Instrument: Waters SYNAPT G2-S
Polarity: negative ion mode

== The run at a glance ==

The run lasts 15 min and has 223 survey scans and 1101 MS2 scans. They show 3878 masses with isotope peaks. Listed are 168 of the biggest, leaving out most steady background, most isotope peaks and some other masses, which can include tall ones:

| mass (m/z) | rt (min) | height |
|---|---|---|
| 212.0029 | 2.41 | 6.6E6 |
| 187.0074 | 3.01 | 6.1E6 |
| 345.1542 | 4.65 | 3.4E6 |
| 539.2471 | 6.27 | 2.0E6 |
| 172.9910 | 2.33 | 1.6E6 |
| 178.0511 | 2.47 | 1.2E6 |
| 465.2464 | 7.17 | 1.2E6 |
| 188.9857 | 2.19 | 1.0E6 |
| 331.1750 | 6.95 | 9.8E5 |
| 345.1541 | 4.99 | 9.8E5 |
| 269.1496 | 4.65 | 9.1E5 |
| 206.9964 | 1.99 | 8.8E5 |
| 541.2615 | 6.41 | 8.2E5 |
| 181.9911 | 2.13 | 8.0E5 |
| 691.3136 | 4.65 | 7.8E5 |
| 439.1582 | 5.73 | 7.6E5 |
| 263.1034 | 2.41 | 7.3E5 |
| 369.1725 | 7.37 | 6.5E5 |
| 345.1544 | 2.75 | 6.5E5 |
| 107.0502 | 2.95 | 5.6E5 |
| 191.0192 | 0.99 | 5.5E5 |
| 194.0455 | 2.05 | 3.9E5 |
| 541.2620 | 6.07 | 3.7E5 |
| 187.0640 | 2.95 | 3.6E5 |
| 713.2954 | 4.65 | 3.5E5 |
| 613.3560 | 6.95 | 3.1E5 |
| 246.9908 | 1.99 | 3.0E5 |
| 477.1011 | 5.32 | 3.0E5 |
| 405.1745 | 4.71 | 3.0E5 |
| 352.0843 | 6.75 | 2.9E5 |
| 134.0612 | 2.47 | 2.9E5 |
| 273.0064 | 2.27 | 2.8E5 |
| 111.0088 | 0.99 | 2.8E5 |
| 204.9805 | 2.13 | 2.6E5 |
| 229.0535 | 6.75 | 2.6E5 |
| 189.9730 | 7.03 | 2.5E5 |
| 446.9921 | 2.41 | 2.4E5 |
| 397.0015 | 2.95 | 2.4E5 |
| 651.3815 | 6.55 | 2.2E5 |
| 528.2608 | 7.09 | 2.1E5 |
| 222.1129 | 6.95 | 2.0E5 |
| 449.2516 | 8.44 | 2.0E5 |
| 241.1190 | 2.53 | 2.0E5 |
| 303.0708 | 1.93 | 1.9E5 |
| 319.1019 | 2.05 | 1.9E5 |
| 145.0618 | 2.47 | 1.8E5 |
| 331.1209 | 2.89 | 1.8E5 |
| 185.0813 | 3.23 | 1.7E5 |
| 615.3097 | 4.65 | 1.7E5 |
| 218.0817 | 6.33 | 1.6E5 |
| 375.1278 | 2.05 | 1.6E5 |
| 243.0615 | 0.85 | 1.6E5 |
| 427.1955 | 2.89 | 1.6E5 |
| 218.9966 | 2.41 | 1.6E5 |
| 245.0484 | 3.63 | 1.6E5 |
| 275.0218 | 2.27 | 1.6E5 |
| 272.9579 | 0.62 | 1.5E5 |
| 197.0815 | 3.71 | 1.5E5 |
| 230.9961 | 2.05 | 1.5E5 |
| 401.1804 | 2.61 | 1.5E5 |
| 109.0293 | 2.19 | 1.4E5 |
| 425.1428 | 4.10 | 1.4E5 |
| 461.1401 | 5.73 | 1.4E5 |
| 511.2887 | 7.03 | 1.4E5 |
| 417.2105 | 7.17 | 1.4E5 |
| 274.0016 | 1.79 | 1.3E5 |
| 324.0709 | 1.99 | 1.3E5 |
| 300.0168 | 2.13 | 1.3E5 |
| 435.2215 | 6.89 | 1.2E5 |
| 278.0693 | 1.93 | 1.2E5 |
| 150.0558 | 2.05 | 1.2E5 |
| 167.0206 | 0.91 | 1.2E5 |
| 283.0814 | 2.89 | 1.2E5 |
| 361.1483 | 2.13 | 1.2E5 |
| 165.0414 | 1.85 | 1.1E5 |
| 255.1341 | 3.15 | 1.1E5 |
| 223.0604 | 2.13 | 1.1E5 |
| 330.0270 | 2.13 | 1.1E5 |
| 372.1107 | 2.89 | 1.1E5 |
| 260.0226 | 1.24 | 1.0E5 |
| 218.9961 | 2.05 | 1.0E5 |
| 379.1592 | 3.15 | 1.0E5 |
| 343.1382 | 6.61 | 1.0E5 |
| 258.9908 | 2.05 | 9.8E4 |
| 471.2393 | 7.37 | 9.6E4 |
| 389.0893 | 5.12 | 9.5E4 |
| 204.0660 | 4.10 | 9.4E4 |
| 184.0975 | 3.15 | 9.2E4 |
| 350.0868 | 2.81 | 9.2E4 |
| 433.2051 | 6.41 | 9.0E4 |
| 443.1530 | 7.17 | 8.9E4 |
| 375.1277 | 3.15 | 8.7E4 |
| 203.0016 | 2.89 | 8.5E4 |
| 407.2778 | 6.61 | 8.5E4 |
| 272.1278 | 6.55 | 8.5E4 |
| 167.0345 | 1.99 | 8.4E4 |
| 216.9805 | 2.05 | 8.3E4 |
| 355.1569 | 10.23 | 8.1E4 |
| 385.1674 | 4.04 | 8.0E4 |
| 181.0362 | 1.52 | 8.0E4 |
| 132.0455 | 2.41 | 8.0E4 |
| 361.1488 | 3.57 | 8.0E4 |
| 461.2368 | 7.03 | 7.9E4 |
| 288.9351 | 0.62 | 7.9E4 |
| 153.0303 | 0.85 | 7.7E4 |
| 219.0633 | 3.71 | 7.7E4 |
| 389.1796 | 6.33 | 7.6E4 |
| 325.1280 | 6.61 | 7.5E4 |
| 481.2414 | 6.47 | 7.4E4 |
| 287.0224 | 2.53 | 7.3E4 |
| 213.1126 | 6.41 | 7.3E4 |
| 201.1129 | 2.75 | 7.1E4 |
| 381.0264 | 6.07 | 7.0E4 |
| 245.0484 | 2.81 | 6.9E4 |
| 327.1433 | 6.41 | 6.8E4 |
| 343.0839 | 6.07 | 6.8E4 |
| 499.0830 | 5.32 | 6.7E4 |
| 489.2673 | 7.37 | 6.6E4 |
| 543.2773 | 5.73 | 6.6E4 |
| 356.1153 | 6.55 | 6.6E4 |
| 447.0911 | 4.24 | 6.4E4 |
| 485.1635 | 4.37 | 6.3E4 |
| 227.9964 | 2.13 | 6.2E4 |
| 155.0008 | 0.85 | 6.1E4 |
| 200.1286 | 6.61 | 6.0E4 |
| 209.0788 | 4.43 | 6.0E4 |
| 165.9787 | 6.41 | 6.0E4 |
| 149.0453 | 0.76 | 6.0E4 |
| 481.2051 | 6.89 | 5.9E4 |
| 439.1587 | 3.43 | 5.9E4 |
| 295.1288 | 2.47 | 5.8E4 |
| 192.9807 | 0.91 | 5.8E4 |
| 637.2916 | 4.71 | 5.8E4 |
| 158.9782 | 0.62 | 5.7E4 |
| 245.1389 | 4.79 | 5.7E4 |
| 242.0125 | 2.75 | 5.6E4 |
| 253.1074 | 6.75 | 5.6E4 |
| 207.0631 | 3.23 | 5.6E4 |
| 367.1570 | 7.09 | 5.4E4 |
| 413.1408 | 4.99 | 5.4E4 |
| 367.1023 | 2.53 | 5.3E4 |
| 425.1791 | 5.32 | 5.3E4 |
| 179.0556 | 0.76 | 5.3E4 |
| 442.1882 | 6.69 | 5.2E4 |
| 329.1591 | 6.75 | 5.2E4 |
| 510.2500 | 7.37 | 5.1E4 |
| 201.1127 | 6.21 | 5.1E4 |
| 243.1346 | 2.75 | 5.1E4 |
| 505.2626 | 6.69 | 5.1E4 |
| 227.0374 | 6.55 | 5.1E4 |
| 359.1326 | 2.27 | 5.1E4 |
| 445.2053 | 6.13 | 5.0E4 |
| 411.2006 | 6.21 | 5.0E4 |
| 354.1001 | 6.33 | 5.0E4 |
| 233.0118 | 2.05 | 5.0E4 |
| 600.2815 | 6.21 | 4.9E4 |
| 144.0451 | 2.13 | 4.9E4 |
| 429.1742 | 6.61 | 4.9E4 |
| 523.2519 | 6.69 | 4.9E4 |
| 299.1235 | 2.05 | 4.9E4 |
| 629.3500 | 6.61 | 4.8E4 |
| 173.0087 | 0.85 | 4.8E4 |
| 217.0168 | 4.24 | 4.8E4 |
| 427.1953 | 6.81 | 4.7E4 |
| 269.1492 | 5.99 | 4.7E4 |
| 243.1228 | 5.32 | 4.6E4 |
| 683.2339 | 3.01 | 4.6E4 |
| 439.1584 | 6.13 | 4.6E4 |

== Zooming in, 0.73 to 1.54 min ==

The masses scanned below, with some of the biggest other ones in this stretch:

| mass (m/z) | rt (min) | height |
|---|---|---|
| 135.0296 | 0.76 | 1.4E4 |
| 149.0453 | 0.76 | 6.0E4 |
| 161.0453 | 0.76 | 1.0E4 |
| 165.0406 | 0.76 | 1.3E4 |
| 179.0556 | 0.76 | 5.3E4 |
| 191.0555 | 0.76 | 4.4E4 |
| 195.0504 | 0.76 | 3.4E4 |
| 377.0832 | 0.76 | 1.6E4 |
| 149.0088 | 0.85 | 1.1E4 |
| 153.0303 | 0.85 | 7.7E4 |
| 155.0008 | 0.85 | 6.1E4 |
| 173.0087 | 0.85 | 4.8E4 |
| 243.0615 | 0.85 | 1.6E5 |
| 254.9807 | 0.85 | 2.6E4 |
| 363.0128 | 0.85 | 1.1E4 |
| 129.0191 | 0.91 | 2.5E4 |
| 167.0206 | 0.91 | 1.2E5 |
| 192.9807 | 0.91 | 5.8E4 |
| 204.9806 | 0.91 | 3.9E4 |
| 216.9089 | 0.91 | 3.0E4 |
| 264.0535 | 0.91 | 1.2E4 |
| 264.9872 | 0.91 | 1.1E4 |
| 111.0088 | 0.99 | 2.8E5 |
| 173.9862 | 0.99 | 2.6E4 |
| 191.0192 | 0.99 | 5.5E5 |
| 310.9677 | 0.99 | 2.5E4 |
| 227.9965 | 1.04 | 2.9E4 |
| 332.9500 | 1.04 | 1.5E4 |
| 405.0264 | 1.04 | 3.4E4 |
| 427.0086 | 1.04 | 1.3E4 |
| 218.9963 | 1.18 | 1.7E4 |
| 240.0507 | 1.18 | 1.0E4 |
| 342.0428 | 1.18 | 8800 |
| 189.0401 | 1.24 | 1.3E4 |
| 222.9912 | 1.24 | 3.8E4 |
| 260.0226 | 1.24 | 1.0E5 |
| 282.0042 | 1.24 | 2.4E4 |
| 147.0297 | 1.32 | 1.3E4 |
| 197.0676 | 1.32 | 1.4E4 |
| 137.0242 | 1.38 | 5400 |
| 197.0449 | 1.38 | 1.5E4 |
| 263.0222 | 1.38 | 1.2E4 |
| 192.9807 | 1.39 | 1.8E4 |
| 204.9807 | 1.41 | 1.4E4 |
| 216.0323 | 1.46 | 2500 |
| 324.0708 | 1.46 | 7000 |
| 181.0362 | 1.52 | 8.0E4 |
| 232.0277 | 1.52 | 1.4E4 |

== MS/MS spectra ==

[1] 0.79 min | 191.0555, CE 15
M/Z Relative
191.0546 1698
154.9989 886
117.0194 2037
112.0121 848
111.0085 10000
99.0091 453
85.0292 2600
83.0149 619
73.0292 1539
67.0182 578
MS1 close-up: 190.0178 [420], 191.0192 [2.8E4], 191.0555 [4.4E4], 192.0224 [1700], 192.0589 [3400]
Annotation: Composition C7H11O6-; not identified further.
Peaks:
191.0546 C7H11O6- (precursor)
117.0194 C4H5O4- (C3H6O2 lost)
111.0085 C5H3O3-
99.0091 C4H3O3- (C3H8O3 lost)
85.0292 C4H5O2-
83.0149 C4H3O2-
73.0292 C3H5O2-
67.0182 C4H3O-

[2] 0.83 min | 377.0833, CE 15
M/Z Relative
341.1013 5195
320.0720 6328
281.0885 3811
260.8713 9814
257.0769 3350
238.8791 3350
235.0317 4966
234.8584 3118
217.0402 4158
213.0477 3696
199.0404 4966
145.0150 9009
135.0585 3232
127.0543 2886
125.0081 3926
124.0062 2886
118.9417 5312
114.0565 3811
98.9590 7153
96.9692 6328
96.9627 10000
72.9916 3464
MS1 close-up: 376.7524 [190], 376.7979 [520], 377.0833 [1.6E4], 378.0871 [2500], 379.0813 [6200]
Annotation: Formula: undetermined. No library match.

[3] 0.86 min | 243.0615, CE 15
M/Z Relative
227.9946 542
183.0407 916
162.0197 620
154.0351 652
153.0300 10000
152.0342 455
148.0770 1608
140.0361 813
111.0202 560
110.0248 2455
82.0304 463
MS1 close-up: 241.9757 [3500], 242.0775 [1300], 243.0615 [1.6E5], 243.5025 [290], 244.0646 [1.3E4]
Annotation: C9H12N2O6, [M-H]-: Pseudouridine or an isomer (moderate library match). OCC1OC(c2cnc(O)nc2O)C(O)C1O.
Peaks:
183.0407 C7H7N2O4- (C2H4O2 lost)
153.0300 C6H5N2O3- (C3H6O3 lost)
140.0361 C6H6NO3-
111.0202 C4H3N2O2-
110.0248 C5H4NO2-

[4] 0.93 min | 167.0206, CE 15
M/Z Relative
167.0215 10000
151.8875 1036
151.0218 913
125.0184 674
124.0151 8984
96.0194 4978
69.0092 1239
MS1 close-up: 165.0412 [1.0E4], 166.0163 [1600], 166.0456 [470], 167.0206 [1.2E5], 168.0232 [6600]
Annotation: Uric acid, O=c1[nH]c(=O)c2[nH]c(O)nc2[nH]1; C5H4N4O3, [M-H]-. No standard was run. Class: Imidazopyrimidines.
Peaks:
167.0215 C5H3N4O3- (precursor)
124.0151 C4H2N3O2- (HNCO lost)
96.0194 C3H2N3O- (C2HNO2 lost)
69.0092 C2HN2O- (C3H2N2O2 lost)
Possible structures for C5H4N4O3 [M-H]- (probability):
92% Uric acid, O=c1[nH]c(=O)c2[nH]c(O)nc2[nH]1
8% something else

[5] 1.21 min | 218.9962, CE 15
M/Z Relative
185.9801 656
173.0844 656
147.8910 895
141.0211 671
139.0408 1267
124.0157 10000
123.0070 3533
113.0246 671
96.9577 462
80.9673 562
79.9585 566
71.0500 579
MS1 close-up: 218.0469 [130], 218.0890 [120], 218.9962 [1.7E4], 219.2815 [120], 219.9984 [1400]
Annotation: C7H7O6S-; most likely C7H8O6S as [M-H]-. No structure assigned. This scan alone may not settle the call.
Peaks:
139.0408 C7H7O3- (SO3 lost)
113.0246 C5H5O3-
71.0500 C4H7O-

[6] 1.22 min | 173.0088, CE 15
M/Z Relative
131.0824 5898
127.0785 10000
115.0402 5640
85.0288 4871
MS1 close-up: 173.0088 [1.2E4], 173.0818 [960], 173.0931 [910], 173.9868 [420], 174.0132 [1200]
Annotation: C6H5O6-; most likely C6H6O6 as [M-H]-. No structure assigned. Much of the strong signal is not assigned to this ion.

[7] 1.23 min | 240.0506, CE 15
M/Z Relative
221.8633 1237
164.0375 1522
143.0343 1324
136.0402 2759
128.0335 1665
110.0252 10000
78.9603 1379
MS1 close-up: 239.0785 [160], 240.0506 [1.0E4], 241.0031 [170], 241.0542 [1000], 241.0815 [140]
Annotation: C10H10NO6-; most likely C10H11NO6 as [M-H]-. No structure assigned.
Peaks:
143.0343 C6H7O4- (C4H3NO2 lost)
136.0402 C7H6NO2-
110.0252 C5H4NO2-

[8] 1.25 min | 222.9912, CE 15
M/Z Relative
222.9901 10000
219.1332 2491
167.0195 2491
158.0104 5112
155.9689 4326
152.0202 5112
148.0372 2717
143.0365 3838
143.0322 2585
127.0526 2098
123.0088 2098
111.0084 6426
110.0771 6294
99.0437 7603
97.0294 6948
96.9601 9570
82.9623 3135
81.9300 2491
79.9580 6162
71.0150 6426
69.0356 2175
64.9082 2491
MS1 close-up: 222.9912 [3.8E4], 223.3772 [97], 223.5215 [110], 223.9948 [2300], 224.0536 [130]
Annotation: Candidate ion formulas, none certain: C6H7O7S- 0.91. If right, neutral C6H8O7S, [M-H]-. Assuming C6H7O7S-: fragment formulas: 111.0084 C5H3O3-, 99.0437 C5H7O2-, 97.0294 C5H5O2-, 96.9601 HO4S-, 71.0150 C3H3O2-, 69.0356 C4H5O-. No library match.

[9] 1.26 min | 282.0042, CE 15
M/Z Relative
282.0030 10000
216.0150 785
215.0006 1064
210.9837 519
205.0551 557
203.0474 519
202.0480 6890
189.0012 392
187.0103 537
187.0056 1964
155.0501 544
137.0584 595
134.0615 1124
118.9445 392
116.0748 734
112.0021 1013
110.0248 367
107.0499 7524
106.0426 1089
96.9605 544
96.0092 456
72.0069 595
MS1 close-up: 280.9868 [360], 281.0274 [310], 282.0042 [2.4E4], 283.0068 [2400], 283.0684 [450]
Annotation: [M+Na-2H]- of C9H11NO6S; best candidate, uncertain: tyrosine O-sulfate, NC(Cc1ccc(OS(=O)(=O)O)cc1)C(=O)O. Class: Carboxylic acids and derivatives. Another ion of the same compound would help confirm this.
Peaks:
282.0030 C9H9NNaO6S- (precursor)
202.0480 C9H9NNaO3- (SO3 lost)
134.0615 C8H8NO-
112.0021 C2H3NNaO3-
110.0248 C5H4NO2-
107.0499 C7H7O-
96.9605 HO4S-
96.0092 C4H2NO2-

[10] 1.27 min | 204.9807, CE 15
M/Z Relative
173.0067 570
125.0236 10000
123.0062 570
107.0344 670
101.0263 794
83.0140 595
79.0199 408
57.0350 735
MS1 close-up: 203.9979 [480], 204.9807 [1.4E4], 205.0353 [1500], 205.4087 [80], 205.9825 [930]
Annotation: C6H5O6S-; most likely C6H6O6S as [M-H]-. No structure assigned. Class: Organic sulfuric acids and derivatives.
Peaks:
125.0236 C6H5O3- (SO3 lost)
83.0140 C4H3O2-
79.0199 C5H3O-
57.0350 C3H5O-
Possible structures for C6H6O6S [M-H]- (probability):
6% Pyrogallol-2-O-sulfate, O=S(=O)(O)Oc1c(O)cccc1O
6% 4-hydroxycatechol sulfate, O=S(=O)(O)Oc1cc(O)ccc1O
4% Pyrogallol-1-O-sulphate, O=S(=O)(O)Oc1cccc(O)c1O
4% (3,4-dihydroxyphenyl) hydrogen sulfate, O=S(=O)(O)Oc1ccc(O)c(O)c1 (in silico)
80% something else

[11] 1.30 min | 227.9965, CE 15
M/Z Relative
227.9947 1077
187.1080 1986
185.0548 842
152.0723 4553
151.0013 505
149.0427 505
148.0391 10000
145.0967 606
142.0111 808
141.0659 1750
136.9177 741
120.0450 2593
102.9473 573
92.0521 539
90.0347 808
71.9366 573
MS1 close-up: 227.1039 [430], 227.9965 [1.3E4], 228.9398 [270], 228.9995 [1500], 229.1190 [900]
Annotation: C8H6NO5S-; most likely C8H7NO5S as [M-H]-. No structure assigned.
Peaks:
227.9947 C8H6NO5S- (precursor)
148.0391 C8H6NO2- (SO3 lost)
120.0450 C7H6NO-
90.0347 C6H4N-
Possible structures for C8H7NO5S [M-H]- (probability):
13% 3-hydroxyindolin-2-one sulfate, O=S(=O)(O)OC1C(O)=Nc2ccccc21
5% (2-oxo-1,3-dihydroindol-5-yl) hydrogen sulfate, O=C1Cc2cc(OS(=O)(=O)O)ccc2N1
4% (5-hydroxy-1H-indol-6-yl) hydrogen sulfate, O=S(=O)(O)Oc1cc2[nH]ccc2cc1O
3% O=C1Cc2ccc(OS(=O)(=O)O)cc2N1 (in silico)
75% something else

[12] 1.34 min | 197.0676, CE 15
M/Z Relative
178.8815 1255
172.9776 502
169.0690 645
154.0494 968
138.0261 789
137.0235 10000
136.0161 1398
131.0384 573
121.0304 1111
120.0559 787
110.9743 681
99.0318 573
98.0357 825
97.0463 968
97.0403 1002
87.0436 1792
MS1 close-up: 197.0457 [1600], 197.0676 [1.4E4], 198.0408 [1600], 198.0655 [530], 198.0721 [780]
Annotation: Best ion formula, uncertain: C7H9N4O3-. This scan alone may not settle the call.

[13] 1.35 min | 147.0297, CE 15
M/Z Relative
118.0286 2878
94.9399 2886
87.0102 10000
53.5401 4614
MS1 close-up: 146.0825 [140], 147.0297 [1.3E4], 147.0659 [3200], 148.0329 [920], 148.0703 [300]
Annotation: Composition C5H7O5-; not identified further. This scan alone may not settle the call.

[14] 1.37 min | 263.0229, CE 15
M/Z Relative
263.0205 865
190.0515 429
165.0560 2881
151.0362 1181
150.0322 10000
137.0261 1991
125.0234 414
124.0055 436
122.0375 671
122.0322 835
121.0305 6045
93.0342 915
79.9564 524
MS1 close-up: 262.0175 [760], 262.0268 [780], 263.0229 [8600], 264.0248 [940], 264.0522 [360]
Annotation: Best ion formula, uncertain: C9H11O7S-.
Peaks:
263.0205 C9H11O7S- (precursor)
165.0560 C9H9O3- (H2O4S lost)
125.0234 C6H5O3-
121.0305 C7H5O2-
93.0342 C6H5O-
Possible structures for C9H12O7S [M-H]- (probability):
46% COc1cc(C(O)CO)ccc1OS(=O)(=O)O
54% something else

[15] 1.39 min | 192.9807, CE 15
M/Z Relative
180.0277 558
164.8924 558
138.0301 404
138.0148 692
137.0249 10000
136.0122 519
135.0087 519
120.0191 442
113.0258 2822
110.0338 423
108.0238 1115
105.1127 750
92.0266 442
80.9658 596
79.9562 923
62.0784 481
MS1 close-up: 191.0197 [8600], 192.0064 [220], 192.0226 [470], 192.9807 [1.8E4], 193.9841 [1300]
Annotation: Best ion formula, uncertain: C5H5O6S-. This scan alone may not settle the call. Much of the strong signal is not assigned to this ion.

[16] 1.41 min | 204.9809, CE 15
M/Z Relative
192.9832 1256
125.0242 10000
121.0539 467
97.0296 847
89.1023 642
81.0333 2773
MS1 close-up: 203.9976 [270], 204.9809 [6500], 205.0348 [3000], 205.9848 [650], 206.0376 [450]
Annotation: C6H5O6S-; most likely C6H6O6S as [M-H]-. No structure assigned.
Peaks:
125.0242 C6H5O3- (SO3 lost)
97.0296 C5H5O2-
81.0333 C5H5O-
Possible structures for C6H6O6S [M-H]- (probability):
27% 3-Hydroxy-2-methyl-4-pyrone sulfate, Cc1occc(=O)c1OS(=O)(=O)O
73% something else

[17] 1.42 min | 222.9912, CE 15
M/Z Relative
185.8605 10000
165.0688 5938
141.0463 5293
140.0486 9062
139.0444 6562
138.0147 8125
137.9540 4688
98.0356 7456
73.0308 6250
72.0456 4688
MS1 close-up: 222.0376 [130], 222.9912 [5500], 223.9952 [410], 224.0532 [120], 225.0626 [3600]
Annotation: Best ion formula, uncertain: C6H7O7S-. Another ion of the same compound would help confirm this. Much of the strong signal is not assigned to this ion.

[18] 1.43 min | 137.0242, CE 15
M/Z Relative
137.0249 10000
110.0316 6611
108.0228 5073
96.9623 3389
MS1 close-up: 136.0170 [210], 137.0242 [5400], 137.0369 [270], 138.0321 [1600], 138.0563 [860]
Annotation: C7H5O3-; most likely C7H6O3 as [M-H]-. No structure assigned.

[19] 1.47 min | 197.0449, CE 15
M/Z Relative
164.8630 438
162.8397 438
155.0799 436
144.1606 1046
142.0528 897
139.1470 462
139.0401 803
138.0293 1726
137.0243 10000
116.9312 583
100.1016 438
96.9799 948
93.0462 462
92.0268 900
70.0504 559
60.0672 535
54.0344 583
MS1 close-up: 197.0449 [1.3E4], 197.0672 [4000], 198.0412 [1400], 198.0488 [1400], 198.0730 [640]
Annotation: Elutes with scan 18, and the two masses fit one molecule, C7H6O3, as [M-H]- there and [M+CH3COO]- here. The ion is then C9H9O5-.
Peaks:
139.0401 C7H7O3- (C2H2O2 lost)
137.0243 C7H5O3- (C2H4O2 lost)

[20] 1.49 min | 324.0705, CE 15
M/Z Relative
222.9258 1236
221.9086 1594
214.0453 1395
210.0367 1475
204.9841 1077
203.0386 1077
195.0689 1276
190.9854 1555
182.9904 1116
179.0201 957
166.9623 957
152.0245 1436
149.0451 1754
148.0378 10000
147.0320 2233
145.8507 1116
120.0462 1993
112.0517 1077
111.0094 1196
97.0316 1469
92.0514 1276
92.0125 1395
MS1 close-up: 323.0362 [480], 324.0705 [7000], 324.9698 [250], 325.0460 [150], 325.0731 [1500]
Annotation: Best ion formula, uncertain: C14H14NO8-. This scan alone may not settle the call.
Peaks:
179.0201 C5H7O7-
149.0451 C5H9O5-
120.0462 C7H6NO-
111.0094 C5H3O3-
92.0514 C6H6N-

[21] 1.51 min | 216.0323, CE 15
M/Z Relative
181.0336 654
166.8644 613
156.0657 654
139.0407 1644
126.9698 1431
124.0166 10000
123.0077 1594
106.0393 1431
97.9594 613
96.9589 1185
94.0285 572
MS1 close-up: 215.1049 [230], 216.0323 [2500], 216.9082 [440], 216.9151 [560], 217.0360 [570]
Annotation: C8H10NO4S-; most likely C8H11NO4S as [M-H]-. No structure assigned. Class: Organic sulfuric acids and derivatives. This scan alone may not settle the call.
Peaks:
156.0657 C7H10NO3- (COS lost)
139.0407 C7H7O3- (CH3NOS lost)
96.9589 HO4S-
94.0285 C5H4NO-
Possible structures for C8H11NO4S [M-H]- (probability):
14% Tyramine O-sulfate, NCCc1ccc(OS(=O)(=O)O)cc1
10% m-tyramine sulfate, NCCc1cccc(OS(=O)(=O)O)c1
4% CNCc1cccc(OS(=O)(=O)O)c1 (in silico)
72% something else

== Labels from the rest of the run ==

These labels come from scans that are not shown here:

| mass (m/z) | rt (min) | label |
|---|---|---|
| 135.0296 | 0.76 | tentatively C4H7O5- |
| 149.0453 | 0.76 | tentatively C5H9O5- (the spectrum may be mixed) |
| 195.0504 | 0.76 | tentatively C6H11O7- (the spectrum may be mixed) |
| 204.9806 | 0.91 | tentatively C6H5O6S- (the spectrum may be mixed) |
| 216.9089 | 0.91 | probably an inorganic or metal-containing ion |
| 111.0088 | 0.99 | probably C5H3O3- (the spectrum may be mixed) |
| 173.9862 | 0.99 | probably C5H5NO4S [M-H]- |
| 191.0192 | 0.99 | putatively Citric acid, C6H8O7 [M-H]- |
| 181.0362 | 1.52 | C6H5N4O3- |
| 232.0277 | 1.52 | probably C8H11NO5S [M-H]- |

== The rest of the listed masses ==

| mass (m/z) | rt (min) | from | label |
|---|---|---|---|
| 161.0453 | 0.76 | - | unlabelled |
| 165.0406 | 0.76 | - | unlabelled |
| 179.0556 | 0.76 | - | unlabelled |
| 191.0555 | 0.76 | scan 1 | C7H11O6- |
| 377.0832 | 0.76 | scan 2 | unlabelled |
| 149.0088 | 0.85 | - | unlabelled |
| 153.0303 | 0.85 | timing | probably an in-source fragment of the molecule that gives 243.0615 (tentatively Pseudouridine or an isomer) |
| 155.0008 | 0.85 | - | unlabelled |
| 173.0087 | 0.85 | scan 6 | probably C6H6O6 [M-H]- (the spectrum may be mixed) |
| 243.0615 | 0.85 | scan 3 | tentatively Pseudouridine or an isomer, C9H12N2O6 [M-H]- |
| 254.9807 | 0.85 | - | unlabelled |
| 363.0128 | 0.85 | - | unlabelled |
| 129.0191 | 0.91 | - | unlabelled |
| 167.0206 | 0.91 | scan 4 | Uric acid, C5H4N4O3 [M-H]- |
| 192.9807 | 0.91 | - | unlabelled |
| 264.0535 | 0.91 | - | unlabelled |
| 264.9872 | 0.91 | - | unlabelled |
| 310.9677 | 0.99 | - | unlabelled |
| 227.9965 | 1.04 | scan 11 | probably C8H7NO5S [M-H]- |
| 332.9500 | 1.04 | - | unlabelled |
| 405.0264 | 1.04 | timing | probably [2M+Na-2H]- of the molecule that gives 191.0192 (putatively Citric acid) |
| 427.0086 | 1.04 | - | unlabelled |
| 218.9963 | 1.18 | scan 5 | probably C7H8O6S [M-H]- |
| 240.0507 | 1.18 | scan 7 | probably C10H11NO6 [M-H]- |
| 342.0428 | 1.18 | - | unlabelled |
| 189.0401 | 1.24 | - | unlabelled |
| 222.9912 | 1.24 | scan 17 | tentatively C6H7O7S- (the spectrum may be mixed) |
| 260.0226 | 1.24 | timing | probably [M-H]- of the molecule that gives 282.0042 (tentatively tyrosine O-sulfate) |
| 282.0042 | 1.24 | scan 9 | tentatively tyrosine O-sulfate, C9H11NO6S [M+Na-2H]- |
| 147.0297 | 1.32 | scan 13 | probably C5H7O5- |
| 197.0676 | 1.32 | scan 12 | tentatively C7H9N4O3- |
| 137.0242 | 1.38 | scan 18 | probably C7H6O3 [M-H]- |
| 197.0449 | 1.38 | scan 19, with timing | probably [M+CH3COO]- of the molecule that gives 137.0242 (C7H6O3) |
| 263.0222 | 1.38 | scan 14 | tentatively C9H11O7S- |
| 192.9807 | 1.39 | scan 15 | tentatively C5H5O6S- (the spectrum may be mixed) |
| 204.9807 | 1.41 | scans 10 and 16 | probably C6H6O6S [M-H]- |
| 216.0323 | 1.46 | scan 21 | probably C8H11NO4S [M-H]- |
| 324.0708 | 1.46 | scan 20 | tentatively C14H14NO8- |

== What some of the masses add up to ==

- At 0.85 min, 2 masses probably come from one molecule, tentatively Pseudouridine or an isomer (C9H12N2O6): 243.0615 [M-H]- and 153.0303 fragment.
- At 0.99 min, 2 masses probably come from one molecule, putatively Citric acid (C6H8O7): 191.0192 [M-H]- and 405.0264 [2M+Na-2H]-.
- At 1.24 min, 2 masses probably come from one molecule, tentatively tyrosine O-sulfate (C9H11NO6S): 282.0042 [M+Na-2H]- and 260.0226 [M-H]-.
- At 1.38 min, 2 masses probably come from one molecule, C7H6O3: 137.0242 [M-H]- and 197.0449 [M+CH3COO]-.